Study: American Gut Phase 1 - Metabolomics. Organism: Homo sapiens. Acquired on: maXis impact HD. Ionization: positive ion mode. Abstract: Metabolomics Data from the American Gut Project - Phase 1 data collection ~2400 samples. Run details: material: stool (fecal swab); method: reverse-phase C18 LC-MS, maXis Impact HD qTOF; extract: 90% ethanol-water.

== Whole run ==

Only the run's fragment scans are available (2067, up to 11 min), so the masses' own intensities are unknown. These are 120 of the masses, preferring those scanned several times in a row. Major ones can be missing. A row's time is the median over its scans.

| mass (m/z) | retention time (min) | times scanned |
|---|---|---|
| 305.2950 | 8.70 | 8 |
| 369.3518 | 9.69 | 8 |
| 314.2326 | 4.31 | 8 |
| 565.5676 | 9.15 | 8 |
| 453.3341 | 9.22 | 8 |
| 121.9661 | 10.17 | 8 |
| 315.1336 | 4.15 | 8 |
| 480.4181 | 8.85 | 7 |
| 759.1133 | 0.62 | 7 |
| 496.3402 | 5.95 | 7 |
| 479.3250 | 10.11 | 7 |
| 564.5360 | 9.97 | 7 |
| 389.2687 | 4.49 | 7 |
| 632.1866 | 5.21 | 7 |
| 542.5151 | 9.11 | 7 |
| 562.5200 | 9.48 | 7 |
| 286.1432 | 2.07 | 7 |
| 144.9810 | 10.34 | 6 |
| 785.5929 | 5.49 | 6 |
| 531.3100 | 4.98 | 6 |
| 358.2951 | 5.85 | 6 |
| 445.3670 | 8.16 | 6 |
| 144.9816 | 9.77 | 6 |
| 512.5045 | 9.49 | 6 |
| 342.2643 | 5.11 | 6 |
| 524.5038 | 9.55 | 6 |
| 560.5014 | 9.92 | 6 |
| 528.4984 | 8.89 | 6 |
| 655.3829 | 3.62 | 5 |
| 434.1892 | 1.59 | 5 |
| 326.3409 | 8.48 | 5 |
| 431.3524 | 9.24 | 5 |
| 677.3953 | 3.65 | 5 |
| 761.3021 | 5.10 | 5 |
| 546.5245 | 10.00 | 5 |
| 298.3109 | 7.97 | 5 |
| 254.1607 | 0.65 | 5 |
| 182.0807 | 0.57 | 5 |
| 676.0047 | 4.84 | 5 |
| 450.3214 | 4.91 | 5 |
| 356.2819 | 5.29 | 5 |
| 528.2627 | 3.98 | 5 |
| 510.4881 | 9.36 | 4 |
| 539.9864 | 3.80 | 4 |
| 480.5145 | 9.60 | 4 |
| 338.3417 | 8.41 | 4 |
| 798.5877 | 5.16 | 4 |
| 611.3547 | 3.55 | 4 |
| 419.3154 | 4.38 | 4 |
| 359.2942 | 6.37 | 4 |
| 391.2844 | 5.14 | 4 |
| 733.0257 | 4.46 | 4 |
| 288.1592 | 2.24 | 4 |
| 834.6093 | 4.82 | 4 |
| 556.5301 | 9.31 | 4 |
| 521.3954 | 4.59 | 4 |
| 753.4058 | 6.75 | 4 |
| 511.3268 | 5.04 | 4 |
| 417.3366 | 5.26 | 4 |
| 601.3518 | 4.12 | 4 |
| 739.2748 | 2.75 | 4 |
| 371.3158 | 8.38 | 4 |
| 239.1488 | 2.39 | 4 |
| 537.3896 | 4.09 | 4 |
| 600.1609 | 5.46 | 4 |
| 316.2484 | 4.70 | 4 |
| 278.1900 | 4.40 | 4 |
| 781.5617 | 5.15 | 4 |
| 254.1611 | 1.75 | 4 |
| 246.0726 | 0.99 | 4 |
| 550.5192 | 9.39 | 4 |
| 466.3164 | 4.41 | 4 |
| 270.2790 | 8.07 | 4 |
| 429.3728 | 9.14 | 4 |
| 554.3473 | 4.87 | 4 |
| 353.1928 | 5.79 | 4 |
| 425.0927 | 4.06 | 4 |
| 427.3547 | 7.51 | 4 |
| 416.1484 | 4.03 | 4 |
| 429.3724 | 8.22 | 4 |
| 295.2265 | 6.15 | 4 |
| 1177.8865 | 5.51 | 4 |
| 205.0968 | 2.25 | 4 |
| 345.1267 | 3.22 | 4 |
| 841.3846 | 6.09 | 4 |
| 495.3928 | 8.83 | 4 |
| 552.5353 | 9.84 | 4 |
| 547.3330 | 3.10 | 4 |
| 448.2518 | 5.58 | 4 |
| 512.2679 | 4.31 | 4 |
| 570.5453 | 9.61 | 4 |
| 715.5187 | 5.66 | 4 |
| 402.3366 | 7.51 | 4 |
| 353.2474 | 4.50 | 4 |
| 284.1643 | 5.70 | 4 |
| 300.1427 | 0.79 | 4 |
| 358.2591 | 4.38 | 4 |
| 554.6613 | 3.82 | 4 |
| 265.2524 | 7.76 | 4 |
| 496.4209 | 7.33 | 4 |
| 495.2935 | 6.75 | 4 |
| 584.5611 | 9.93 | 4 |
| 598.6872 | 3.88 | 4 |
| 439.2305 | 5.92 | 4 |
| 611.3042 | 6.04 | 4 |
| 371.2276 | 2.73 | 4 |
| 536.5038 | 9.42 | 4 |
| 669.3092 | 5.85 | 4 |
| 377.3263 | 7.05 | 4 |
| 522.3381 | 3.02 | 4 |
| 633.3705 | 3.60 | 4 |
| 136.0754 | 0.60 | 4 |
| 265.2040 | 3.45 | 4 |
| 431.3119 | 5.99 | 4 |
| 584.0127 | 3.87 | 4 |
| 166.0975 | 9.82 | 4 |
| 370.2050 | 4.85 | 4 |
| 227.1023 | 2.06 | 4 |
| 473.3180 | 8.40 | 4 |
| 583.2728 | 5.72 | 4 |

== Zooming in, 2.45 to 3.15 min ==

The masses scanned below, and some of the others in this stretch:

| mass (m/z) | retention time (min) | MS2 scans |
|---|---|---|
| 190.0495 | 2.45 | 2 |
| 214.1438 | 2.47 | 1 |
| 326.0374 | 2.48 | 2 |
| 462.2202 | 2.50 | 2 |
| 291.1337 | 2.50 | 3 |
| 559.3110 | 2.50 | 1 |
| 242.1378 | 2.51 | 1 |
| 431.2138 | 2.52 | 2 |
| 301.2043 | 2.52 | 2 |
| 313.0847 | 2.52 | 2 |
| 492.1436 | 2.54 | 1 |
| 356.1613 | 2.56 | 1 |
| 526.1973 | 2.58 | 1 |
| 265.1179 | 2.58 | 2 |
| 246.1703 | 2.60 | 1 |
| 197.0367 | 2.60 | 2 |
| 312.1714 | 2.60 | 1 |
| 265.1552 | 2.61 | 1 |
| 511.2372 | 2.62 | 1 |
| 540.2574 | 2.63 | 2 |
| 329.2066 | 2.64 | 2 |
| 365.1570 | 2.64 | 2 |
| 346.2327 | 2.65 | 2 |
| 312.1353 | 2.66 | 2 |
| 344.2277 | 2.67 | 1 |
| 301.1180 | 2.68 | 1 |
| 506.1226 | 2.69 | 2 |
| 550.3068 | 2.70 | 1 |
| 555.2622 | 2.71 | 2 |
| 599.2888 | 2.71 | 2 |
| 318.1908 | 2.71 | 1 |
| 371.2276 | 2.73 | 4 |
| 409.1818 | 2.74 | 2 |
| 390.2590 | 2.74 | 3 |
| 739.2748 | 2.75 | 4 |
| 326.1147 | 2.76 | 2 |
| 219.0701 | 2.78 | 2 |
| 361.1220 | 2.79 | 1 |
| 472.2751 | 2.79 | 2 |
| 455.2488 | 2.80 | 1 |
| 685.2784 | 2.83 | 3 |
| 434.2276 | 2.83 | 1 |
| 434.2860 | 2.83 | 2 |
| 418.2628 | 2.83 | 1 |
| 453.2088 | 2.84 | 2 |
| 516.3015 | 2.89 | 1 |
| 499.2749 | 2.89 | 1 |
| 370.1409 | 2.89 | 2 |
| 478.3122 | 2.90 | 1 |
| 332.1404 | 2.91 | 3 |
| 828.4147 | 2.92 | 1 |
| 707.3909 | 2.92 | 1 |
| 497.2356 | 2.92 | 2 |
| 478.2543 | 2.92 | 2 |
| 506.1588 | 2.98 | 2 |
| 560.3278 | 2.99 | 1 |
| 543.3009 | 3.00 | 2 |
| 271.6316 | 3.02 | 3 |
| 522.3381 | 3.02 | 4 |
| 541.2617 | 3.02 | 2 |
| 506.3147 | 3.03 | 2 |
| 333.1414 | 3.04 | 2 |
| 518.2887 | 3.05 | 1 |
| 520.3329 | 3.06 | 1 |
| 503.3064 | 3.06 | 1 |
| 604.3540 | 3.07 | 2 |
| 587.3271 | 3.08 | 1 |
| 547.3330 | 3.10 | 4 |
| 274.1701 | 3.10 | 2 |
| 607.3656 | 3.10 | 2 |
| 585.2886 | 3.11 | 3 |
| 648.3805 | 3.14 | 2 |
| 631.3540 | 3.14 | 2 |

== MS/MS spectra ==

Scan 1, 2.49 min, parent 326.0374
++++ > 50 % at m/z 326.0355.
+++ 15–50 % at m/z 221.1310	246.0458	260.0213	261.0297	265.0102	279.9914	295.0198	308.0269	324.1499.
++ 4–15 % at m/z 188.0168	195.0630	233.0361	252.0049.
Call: Best ion formula, uncertain: C11H12N5O3S2+.

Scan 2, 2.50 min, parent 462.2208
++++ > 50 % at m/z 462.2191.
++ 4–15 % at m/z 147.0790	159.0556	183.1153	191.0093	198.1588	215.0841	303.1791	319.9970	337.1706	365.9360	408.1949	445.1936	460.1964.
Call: Mass differences fit NH3 to 445.1936.

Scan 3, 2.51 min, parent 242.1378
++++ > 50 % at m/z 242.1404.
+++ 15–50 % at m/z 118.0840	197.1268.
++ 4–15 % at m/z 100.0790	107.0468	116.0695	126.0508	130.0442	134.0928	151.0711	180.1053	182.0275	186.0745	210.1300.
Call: Mass differences fit C4H8 to 186.0745.

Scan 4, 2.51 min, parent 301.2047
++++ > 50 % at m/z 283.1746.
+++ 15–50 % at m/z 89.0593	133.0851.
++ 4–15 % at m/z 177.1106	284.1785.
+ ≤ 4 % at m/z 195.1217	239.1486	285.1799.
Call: Low-mass fragments fit 89.0593 C4H9O2+.

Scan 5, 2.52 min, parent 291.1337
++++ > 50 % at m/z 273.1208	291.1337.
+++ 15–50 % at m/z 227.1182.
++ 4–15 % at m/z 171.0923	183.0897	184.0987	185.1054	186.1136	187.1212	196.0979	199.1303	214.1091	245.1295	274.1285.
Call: Ion formula C15H19N2O4+; adduct and structure open. A better scan would help confirm this.

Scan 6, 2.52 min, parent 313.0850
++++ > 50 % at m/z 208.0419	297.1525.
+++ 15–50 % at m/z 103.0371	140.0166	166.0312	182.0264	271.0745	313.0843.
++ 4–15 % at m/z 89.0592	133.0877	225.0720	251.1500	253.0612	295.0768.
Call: Likely Acetaminophen mercapturate, CC(=O)Nc1ccc(O)c(SCC(NC(C)=O)C(=O)O)c1 (C13H16N2O5S, [M+H]+). (p = 0.71). Likely class: Carboxylic acids and derivatives.
Candidates for C13H16N2O5S [M+H]+, with the chance of each: Acetaminophen mercapturate, CC(=O)Nc1ccc(O)c(SCC(NC(C)=O)C(=O)O)c1, p=0.71; something else, p=0.29
Assigned peaks: 89.0592 C4H9O2+; 133.0877 C9H11N+•; 140.0166 C6H6NOS+; 166.0312 C8H8NOS+; 182.0264 C8H8NO2S+ (piece *Sc1cc(NC(C)=O)ccc1O); 208.0419 C10H10NO2S+; 271.0745 C11H15N2O4S+ (loss of C2H2O); 313.0843 C13H17N2O5S+ (precursor)

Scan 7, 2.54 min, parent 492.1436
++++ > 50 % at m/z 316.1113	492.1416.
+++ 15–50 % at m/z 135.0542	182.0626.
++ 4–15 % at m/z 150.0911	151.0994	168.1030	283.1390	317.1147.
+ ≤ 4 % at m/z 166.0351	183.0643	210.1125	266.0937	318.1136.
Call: Best ion formula, uncertain: C22H26N3O8S+. (p = 0.70).
Candidates for C22H25N3O8S [M+H]+, with the chance of each: COc1c(C)cnc(CSc2nc3ccc(OC4OC(C(=O)O)C(O)C(O)C4O)cc3[nH]2)c1C (in silico), p=0.17; something else, p=0.83
Assigned peaks: 135.0542 C7H7N2O+; 150.0911 C9H12NO+; 182.0626 C9H12NOS+; 210.1125 C11H16NO3+; 492.1416 C22H26N3O8S+ (precursor)

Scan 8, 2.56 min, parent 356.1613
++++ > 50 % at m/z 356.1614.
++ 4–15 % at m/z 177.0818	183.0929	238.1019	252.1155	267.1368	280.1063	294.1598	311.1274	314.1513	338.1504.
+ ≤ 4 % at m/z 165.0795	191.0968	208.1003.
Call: Best ion formula, uncertain: C16H23FN3O5+. (p = 0.57).
Assigned peaks: 177.0818 C10H10FN2+; 183.0929 C9H12FN2O+; 191.0968 C11H12FN2+; 208.1003 C11H13FN2O+•; 252.1155 C14H17FO3+•; 267.1368 C13H18FN3O2+•; 294.1598 C15H21FN3O2+ (loss of CH2O3); 338.1504 C16H21FN3O4+ (loss of H2O); 356.1614 C16H23FN3O5+ (precursor)

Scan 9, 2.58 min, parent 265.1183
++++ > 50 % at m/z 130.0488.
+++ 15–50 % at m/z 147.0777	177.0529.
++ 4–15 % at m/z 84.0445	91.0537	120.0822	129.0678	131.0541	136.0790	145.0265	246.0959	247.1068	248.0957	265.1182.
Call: Likely Phenylacetylglutamine, NC(=O)CCC(NC(=O)Cc1ccccc1)C(=O)O (C13H16N2O4, [M+H]+). A better scan would help confirm this. (p = 0.89).
Candidates for C13H16N2O4 [M+H]+, with the chance of each: Phenylacetylglutamine, NC(=O)CCC(NC(=O)Cc1ccccc1)C(=O)O, p=0.89; something else, p=0.11
Assigned peaks: 84.0445 C4H6NO+; 91.0537 C7H7+ benzyl/tropylium; 130.0488 C5H8NO3+ (piece *C(CCC(N)=O)C(=O)O); 247.1068 C13H15N2O3+ (loss of H2O); 265.1182 C13H17N2O4+ (precursor)

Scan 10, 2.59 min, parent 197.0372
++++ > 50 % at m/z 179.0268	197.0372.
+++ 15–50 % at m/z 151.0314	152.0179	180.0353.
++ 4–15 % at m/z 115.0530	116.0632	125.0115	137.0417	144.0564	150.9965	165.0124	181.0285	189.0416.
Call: Mass differences fit H2O to 179.0268, CH2O2 to 151.0314.

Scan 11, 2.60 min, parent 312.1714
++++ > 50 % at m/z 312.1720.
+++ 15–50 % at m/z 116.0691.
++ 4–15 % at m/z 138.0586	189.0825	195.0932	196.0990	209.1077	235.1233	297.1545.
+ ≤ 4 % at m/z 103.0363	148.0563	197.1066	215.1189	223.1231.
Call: Ion C15H23FN3O3+, likely [M+H]+ of C15H22FN3O3; structure open.

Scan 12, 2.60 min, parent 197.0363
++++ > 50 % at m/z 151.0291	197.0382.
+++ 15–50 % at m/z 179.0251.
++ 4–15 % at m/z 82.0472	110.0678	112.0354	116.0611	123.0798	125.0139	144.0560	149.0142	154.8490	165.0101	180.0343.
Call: Mass differences fit H2O to 179.0251, CH4O to 165.0101.

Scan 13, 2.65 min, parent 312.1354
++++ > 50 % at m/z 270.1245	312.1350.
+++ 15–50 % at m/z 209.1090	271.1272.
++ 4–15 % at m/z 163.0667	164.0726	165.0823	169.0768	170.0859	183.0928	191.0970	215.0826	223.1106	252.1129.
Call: Likely CC(=O)NCC1CN(c2ccc(NCCO)c(F)c2)C(=O)O1 (C14H18FN3O4, [M+H]+). (p = 0.75).
Candidates for C14H18FN3O4 [M+H]+, with the chance of each: CC(=O)NCC1CN(c2ccc(NCCO)c(F)c2)C(=O)O1, p=0.75; something else, p=0.25
Assigned peaks: 163.0667 C9H8FN2+; 165.0823 C9H10FN2+; 169.0768 C8H10FN2O+; 183.0928 C9H12FN2O+; 191.0970 C11H12FN2+; 215.0826 C9H12FN2O3+ (loss of C5H7NO); 223.1106 C11H14FN3O+•; 252.1129 C12H15FN3O2+ (loss of C2H4O2); 270.1245 C12H17FN3O3+ (loss of C2H2O); 312.1350 C14H19FN3O4+ (precursor)

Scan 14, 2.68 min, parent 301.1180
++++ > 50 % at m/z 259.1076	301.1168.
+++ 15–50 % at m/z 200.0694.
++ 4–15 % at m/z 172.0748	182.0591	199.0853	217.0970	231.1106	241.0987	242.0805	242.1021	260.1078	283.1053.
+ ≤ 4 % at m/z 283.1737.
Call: Ion C16H17N2O4+, likely [M+H]+ of C16H16N2O4; structure open. (p = 0.93). Likely class: Benzene and substituted derivatives.
Candidates for C16H16N2O4 [M+H]+, with the chance of each: CC(=O)Nc1ccc(O)c(-c2cc(NC(C)=O)ccc2O)c1, p=0.27; CC(=O)Nc1cc(-c2ccc(O)c(NC(C)=O)c2)ccc1O, p=0.15; CC(=O)c1ccc(O)c(-c2cc(C(C)=O)c(N)c(N)c2O)c1, p=0.05; something else, p=0.53
Assigned peaks: 172.0748 C11H10NO+; 182.0591 C12H8NO+; 199.0853 C12H11N2O+; 200.0694 C12H10NO2+; 217.0970 C12H13N2O2+ (loss of C4H4O2); 242.0805 C14H12NO3+ (loss of C2H5NO); 259.1076 C14H15N2O3+ (loss of C2H2O); 301.1168 C16H17N2O4+ (precursor)

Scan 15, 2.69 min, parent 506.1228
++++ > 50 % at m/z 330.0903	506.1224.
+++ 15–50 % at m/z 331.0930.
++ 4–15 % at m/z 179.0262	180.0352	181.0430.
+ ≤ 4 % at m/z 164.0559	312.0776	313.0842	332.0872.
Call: Mass differences fit C6H8O6 to 330.0903. Formula candidates: C22H24N3O9S+ 0.23.

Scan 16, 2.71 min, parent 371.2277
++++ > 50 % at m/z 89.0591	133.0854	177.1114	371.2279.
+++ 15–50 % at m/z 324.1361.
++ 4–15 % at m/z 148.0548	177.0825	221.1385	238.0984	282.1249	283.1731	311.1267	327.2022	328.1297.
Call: Ion formula C16H35O9+; adduct and structure open. A better scan would help confirm this. (p = 0.97).
Assigned peaks: 89.0591 C4H9O2+; 133.0854 C6H13O3+; 177.1114 C8H17O4+; 221.1385 C10H21O5+; 283.1731 C12H27O7+ (loss of C4H8O2); 371.2279 C16H35O9+ (precursor)

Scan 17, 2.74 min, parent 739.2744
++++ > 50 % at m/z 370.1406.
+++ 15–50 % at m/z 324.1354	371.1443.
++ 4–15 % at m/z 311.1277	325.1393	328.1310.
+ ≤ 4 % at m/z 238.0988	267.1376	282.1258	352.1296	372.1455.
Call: Best ion formula, uncertain: C32H41F2N6O12+. This ion alone may not settle the call. (p = 0.61).
Assigned peaks: 324.1354 C12H20F2N3O5+

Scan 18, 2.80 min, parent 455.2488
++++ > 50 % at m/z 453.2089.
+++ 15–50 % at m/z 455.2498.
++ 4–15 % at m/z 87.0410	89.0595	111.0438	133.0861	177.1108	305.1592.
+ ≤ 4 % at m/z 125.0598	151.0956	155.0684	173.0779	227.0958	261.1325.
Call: Best ion formula, uncertain: C20H39O11+. A better scan would help confirm this. Some main peaks are unassigned, so the spectrum may be mixed.

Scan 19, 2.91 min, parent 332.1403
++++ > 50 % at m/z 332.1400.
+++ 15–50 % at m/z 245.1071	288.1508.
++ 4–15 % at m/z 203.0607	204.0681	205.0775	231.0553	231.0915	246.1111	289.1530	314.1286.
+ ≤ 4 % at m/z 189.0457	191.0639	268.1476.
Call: Ion C17H19FN3O3+, likely [M+H]+ of C17H18FN3O3; structure open. (p = 0.96).
Assigned peaks: 189.0457 C10H6FN2O+; 203.0607 C11H8FN2O+; 231.0553 C12H8FN2O2+; 314.1286 C17H17FN3O2+ (loss of H2O); 332.1400 C17H19FN3O3+ (precursor)

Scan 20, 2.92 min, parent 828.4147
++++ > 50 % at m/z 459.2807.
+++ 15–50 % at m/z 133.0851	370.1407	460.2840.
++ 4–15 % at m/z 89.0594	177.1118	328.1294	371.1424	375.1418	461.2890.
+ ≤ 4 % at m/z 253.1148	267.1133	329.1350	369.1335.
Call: Low-mass fragments fit 133.0851 C6H13O3+, 89.0594 C4H9O2+.

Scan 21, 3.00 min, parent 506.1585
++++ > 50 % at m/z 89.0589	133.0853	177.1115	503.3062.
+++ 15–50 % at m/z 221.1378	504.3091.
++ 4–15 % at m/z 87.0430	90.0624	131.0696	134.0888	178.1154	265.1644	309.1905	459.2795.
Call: Low-mass fragments fit 133.0853 C6H13O3+, 131.0696 C6H11O3+, 89.0589 C4H9O2+.

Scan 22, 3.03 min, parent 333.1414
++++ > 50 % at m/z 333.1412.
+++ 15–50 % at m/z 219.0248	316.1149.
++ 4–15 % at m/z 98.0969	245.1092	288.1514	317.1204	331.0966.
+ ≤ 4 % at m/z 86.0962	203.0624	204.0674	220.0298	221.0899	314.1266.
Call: Likely Flecainide meta-O-dealkylated, O=C(NCC1CCCCN1)c1cc(O)ccc1OCC(F)(F)F (C15H19F3N2O3, [M+H]+). (p = 0.75).
Candidates for C15H19F3N2O3 [M+H]+, with the chance of each: Flecainide meta-O-dealkylated, O=C(NCC1CCCCN1)c1cc(O)ccc1OCC(F)(F)F, p=0.75; something else, p=0.25
Assigned peaks: 86.0962 C5H12N+ (piece *C1CCCCN1); 98.0969 C6H12N+ (piece *CC1CCCCN1); 219.0248 C9H6F3O3+ (piece *C(=O)c1cc(O)ccc1OCC(F)(F)F); 316.1149 C15H17F3NO3+ (loss of NH3); 333.1412 C15H20F3N2O3+ (precursor)

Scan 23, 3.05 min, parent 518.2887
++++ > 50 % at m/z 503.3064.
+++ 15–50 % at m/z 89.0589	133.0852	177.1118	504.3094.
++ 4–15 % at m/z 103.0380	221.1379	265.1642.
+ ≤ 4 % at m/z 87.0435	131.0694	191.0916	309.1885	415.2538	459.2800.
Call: Low-mass fragments fit 133.0852 C6H13O3+, 89.0589 C4H9O2+.

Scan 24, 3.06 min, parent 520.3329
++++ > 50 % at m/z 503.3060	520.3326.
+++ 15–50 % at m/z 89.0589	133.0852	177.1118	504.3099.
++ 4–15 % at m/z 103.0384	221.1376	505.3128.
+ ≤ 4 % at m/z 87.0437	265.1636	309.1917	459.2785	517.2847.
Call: Likely undecaethylene glycol, OCCOCCOCCOCCOCCOCCOCCOCCOCCOCCOCCO (C22H46O12, [M+NH4]+). (p = 0.86). Likely class: Organooxygen compounds.
Candidates for C22H46O12 [M+NH4]+, with the chance of each: undecaethylene glycol, OCCOCCOCCOCCOCCOCCOCCOCCOCCOCCOCCO, p=0.86; something else, p=0.14
Assigned peaks: 89.0589 C4H9O2+ (piece *CCOCCO); 103.0384 C4H7O3+; 133.0852 C6H13O3+ (piece *CCOCCOCCO); 177.1118 C8H17O4+ (piece *CCOCCOCCOCCO); 221.1376 C10H21O5+ (piece *CCOCCOCCOCCOCCO); 503.3060 C22H47O12+ (loss of NH3); 520.3326 C22H50NO12+ (precursor)

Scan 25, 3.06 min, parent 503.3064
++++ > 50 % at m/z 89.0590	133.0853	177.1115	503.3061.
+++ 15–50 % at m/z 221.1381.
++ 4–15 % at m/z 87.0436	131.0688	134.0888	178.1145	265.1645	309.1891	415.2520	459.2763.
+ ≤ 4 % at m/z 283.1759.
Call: Elutes with scan 24, and together they fit one molecule, C22H46O12, as [M+NH4]+ there and [M+H]+ here. Putatively undecaethylene glycol (C22H46O12, [M+H]+): C(COCCOCCOCCOCCOCCOCCOCCOCCO)OCCOCCO.
Assigned peaks: 87.0436 C4H7O2+; 89.0590 C4H9O2+ (piece *CCOCCO); 131.0688 C6H11O3+; 133.0853 C6H13O3+ (piece *CCOCCOCCO); 177.1115 C8H17O4+ (piece *CCOCCOCCOCCO); 221.1381 C10H21O5+ (piece *CCOCCOCCOCCOCCO); 265.1645 C12H25O6+ (piece *CCOCCOCCOCCOCCOCCO); 503.3061 C22H47O12+ (precursor)

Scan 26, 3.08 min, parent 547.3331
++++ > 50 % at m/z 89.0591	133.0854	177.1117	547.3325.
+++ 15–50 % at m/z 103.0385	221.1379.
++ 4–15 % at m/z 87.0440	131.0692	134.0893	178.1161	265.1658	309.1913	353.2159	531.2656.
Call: Ion formula C24H51O13+; adduct and structure open. (p = 0.99).
Assigned peaks: 87.0440 C4H7O2+; 89.0591 C4H9O2+; 103.0385 C4H7O3+; 131.0692 C6H11O3+; 133.0854 C6H13O3+; 177.1117 C8H17O4+; 221.1379 C10H21O5+; 353.2159 C16H33O8+; 547.3325 C24H51O13+ (precursor)

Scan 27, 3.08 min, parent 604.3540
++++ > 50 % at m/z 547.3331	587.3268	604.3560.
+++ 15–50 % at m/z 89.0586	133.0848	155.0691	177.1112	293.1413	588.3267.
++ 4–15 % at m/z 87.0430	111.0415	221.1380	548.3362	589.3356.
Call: Mass differences fit NH3 to 587.3268.

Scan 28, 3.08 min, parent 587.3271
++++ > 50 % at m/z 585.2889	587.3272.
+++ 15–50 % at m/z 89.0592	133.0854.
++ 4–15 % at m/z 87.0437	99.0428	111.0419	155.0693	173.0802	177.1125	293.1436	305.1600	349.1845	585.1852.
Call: Ion formula C26H51O14+; adduct and structure open. This ion alone may not settle the call.

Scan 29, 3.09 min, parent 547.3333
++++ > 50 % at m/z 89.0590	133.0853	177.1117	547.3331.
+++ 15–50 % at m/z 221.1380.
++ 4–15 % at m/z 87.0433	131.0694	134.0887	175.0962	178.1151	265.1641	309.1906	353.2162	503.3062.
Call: Ion formula C24H51O13+; adduct and structure open. (p = 0.99). Likely class: Organooxygen compounds.
Assigned peaks: 87.0433 C4H7O2+; 89.0590 C4H9O2+; 131.0694 C6H11O3+; 133.0853 C6H13O3+; 175.0962 C8H15O4+; 177.1117 C8H17O4+; 221.1380 C10H21O5+; 265.1641 C12H25O6+; 309.1906 C14H29O7+; 353.2162 C16H33O8+; 503.3062 C22H47O12+ (loss of C2H4O); 547.3331 C24H51O13+ (precursor)

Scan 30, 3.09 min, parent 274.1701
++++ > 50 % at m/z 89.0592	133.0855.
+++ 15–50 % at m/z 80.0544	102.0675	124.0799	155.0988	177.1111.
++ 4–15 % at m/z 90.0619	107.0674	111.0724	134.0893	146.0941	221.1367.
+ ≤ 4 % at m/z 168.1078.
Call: Not annotated.

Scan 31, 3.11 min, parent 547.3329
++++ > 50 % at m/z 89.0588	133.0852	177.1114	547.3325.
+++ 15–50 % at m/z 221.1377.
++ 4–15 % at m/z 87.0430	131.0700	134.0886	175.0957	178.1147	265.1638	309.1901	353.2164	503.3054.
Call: Ion formula C24H51O13+; adduct and structure open. (p = 0.99).
Assigned peaks: 87.0430 C4H7O2+; 89.0588 C4H9O2+; 131.0700 C6H11O3+; 133.0852 C6H13O3+; 175.0957 C8H15O4+; 177.1114 C8H17O4+; 221.1377 C10H21O5+; 265.1638 C12H25O6+; 309.1901 C14H29O7+; 353.2164 C16H33O8+; 503.3054 C22H47O12+ (loss of C2H4O); 547.3325 C24H51O13+ (precursor)

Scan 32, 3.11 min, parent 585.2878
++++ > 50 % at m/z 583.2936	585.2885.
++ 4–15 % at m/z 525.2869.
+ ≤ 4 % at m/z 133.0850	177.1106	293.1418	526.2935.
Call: Best ion formula, uncertain: C24H50KO13+. This ion alone may not settle the call.

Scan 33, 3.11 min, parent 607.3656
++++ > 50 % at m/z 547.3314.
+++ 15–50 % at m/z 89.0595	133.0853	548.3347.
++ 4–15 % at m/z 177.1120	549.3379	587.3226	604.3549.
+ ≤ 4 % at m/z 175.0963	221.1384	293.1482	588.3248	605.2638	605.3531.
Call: Low-mass fragments fit 133.0853 C6H13O3+, 89.0595 C4H9O2+.

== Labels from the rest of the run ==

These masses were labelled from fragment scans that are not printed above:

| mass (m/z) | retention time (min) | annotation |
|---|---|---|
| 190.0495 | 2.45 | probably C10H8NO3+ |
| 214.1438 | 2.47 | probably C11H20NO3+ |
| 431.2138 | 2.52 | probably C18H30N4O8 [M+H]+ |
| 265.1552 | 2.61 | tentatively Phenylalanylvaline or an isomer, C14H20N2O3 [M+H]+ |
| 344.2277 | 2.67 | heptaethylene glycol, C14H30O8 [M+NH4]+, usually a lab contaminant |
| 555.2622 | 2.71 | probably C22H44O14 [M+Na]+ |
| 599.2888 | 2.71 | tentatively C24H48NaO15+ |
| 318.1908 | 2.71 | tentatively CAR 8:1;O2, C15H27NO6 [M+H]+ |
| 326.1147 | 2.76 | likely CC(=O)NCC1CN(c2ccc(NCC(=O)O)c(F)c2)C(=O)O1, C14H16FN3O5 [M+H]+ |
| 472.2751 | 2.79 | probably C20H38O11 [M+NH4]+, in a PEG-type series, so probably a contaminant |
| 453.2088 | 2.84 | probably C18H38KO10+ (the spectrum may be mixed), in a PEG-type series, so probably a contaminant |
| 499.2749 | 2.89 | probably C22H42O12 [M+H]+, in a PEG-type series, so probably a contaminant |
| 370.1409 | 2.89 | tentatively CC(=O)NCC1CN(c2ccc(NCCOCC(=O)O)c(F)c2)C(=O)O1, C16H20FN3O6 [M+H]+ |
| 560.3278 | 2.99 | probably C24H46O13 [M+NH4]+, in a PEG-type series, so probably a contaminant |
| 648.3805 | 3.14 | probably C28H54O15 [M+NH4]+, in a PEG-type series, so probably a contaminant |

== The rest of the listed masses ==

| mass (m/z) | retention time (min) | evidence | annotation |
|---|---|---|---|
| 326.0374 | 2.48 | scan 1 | tentatively C11H12N5O3S2+ |
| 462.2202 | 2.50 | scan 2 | no label |
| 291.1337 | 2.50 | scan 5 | probably C15H19N2O4+ |
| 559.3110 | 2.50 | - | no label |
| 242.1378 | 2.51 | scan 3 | no label |
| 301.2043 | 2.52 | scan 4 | no label |
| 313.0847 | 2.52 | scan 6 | likely Acetaminophen mercapturate, C13H16N2O5S [M+H]+ |
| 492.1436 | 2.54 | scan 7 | tentatively C22H26N3O8S+ |
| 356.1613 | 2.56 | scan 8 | tentatively C16H23FN3O5+ |
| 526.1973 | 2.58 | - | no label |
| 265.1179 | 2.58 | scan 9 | likely Phenylacetylglutamine, C13H16N2O4 [M+H]+ |
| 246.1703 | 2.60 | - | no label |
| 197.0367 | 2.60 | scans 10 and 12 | no label |
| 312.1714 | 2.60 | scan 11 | probably C15H22FN3O3 [M+H]+ |
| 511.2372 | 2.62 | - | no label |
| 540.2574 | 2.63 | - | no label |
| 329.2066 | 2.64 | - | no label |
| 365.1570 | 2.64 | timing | probably [M+K]+ of the molecule that gives 344.2277 (heptaethylene glycol), usually a lab contaminant |
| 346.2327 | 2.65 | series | likely a PEG-type polymer or detergent, in a series with steps of C2H4O |
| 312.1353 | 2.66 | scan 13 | likely CC(=O)NCC1CN(c2ccc(NCCO)c(F)c2)C(=O)O1, C14H18FN3O4 [M+H]+ |
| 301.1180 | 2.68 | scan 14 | probably C16H16N2O4 [M+H]+ |
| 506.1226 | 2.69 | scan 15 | no label |
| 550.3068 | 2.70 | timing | probably [M+NH4]+ of the molecule that gives 555.2622 (C22H44O14) |
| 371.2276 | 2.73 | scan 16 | probably C16H35O9+ |
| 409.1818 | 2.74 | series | likely a PEG-type polymer or detergent, in a series with steps of C2H4O |
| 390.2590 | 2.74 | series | likely a PEG-type polymer or detergent, in a series with steps of C2H4O |
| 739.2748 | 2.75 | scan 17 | tentatively C32H41F2N6O12+ |
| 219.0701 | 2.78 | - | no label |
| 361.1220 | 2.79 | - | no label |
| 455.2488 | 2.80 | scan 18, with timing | probably [M+H]+ of the molecule that gives 472.2751 (C20H38O11), in a PEG-type series, so probably a contaminant |
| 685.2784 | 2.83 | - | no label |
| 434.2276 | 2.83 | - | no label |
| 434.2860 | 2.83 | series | likely a PEG-type polymer or detergent, in a series with steps of C2H4O |
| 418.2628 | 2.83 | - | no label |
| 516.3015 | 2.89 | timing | probably [M+NH4]+ of the molecule that gives 499.2749 (C22H42O12), in a PEG-type series, so probably a contaminant |
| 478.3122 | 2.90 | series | likely a PEG-type polymer or detergent, in a series with steps of C2H4O |
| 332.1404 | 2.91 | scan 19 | probably C17H18FN3O3 [M+H]+ |
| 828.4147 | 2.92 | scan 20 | no label |
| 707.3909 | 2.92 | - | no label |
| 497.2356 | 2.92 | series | likely a PEG-type polymer or detergent, in a series with steps of C2H4O |
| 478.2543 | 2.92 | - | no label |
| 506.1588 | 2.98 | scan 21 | no label |
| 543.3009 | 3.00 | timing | probably [M+H]+ of the molecule that gives 560.3278 (C24H46O13), in a PEG-type series, so probably a contaminant |
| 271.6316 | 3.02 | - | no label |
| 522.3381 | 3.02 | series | likely a PEG-type polymer or detergent, in a series with steps of C2H4O |
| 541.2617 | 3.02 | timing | probably [M+K]+ of the molecule that gives 503.3064 (putatively undecaethylene glycol), usually a lab contaminant |
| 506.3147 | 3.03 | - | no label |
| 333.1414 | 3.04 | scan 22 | likely Flecainide meta-O-dealkylated, C15H19F3N2O3 [M+H]+ |
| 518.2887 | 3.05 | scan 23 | no label |
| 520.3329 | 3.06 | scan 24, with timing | probably [M+NH4]+ of the molecule that gives 503.3064 (putatively undecaethylene glycol), usually a lab contaminant |
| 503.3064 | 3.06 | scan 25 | putatively undecaethylene glycol, C22H46O12 [M+H]+, usually a lab contaminant |
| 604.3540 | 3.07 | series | likely a PEG-type polymer or detergent, in a series with steps of C2H4O |
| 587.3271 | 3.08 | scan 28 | probably C26H51O14+, in a PEG-type series, so probably a contaminant |
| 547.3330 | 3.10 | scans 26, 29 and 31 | C24H51O13+ |
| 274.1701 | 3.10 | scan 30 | no label |
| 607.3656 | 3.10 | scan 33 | no label |
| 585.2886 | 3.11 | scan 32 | tentatively C24H50KO13+, in a PEG-type series, so probably a contaminant |
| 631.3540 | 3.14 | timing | probably [M+H]+ of the molecule that gives 648.3805 (C28H54O15), in a PEG-type series, so probably a contaminant |

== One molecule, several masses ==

- At 2.67 min, 2 masses probably come from one molecule, heptaethylene glycol (C14H30O8), usually a lab contaminant: 344.2277 [M+NH4]+ and 365.1570 [M+K]+.
- At 2.71 min, 2 masses probably come from one molecule, C22H44O14: 555.2622 [M+Na]+ and 550.3068 [M+NH4]+.
- At 2.79 min, 2 masses probably come from one molecule, C20H38O11, in a PEG-type series, so probably a contaminant: 472.2751 [M+NH4]+ and 455.2488 [M+H]+.
- At 2.89 min, 2 masses probably come from one molecule, C22H42O12, in a PEG-type series, so probably a contaminant: 499.2749 [M+H]+ and 516.3015 [M+NH4]+.
- At 2.99 min, 2 masses probably come from one molecule, C24H46O13, in a PEG-type series, so probably a contaminant: 560.3278 [M+NH4]+ and 543.3009 [M+H]+.
- At 3.06 min, 3 masses probably come from one molecule, putatively undecaethylene glycol (C22H46O12), usually a lab contaminant: 503.3064 [M+H]+, 520.3329 [M+NH4]+ and 541.2617 [M+K]+.
- At 3.14 min, 2 masses probably come from one molecule, C28H54O15, in a PEG-type series, so probably a contaminant: 648.3805 [M+NH4]+ and 631.3540 [M+H]+.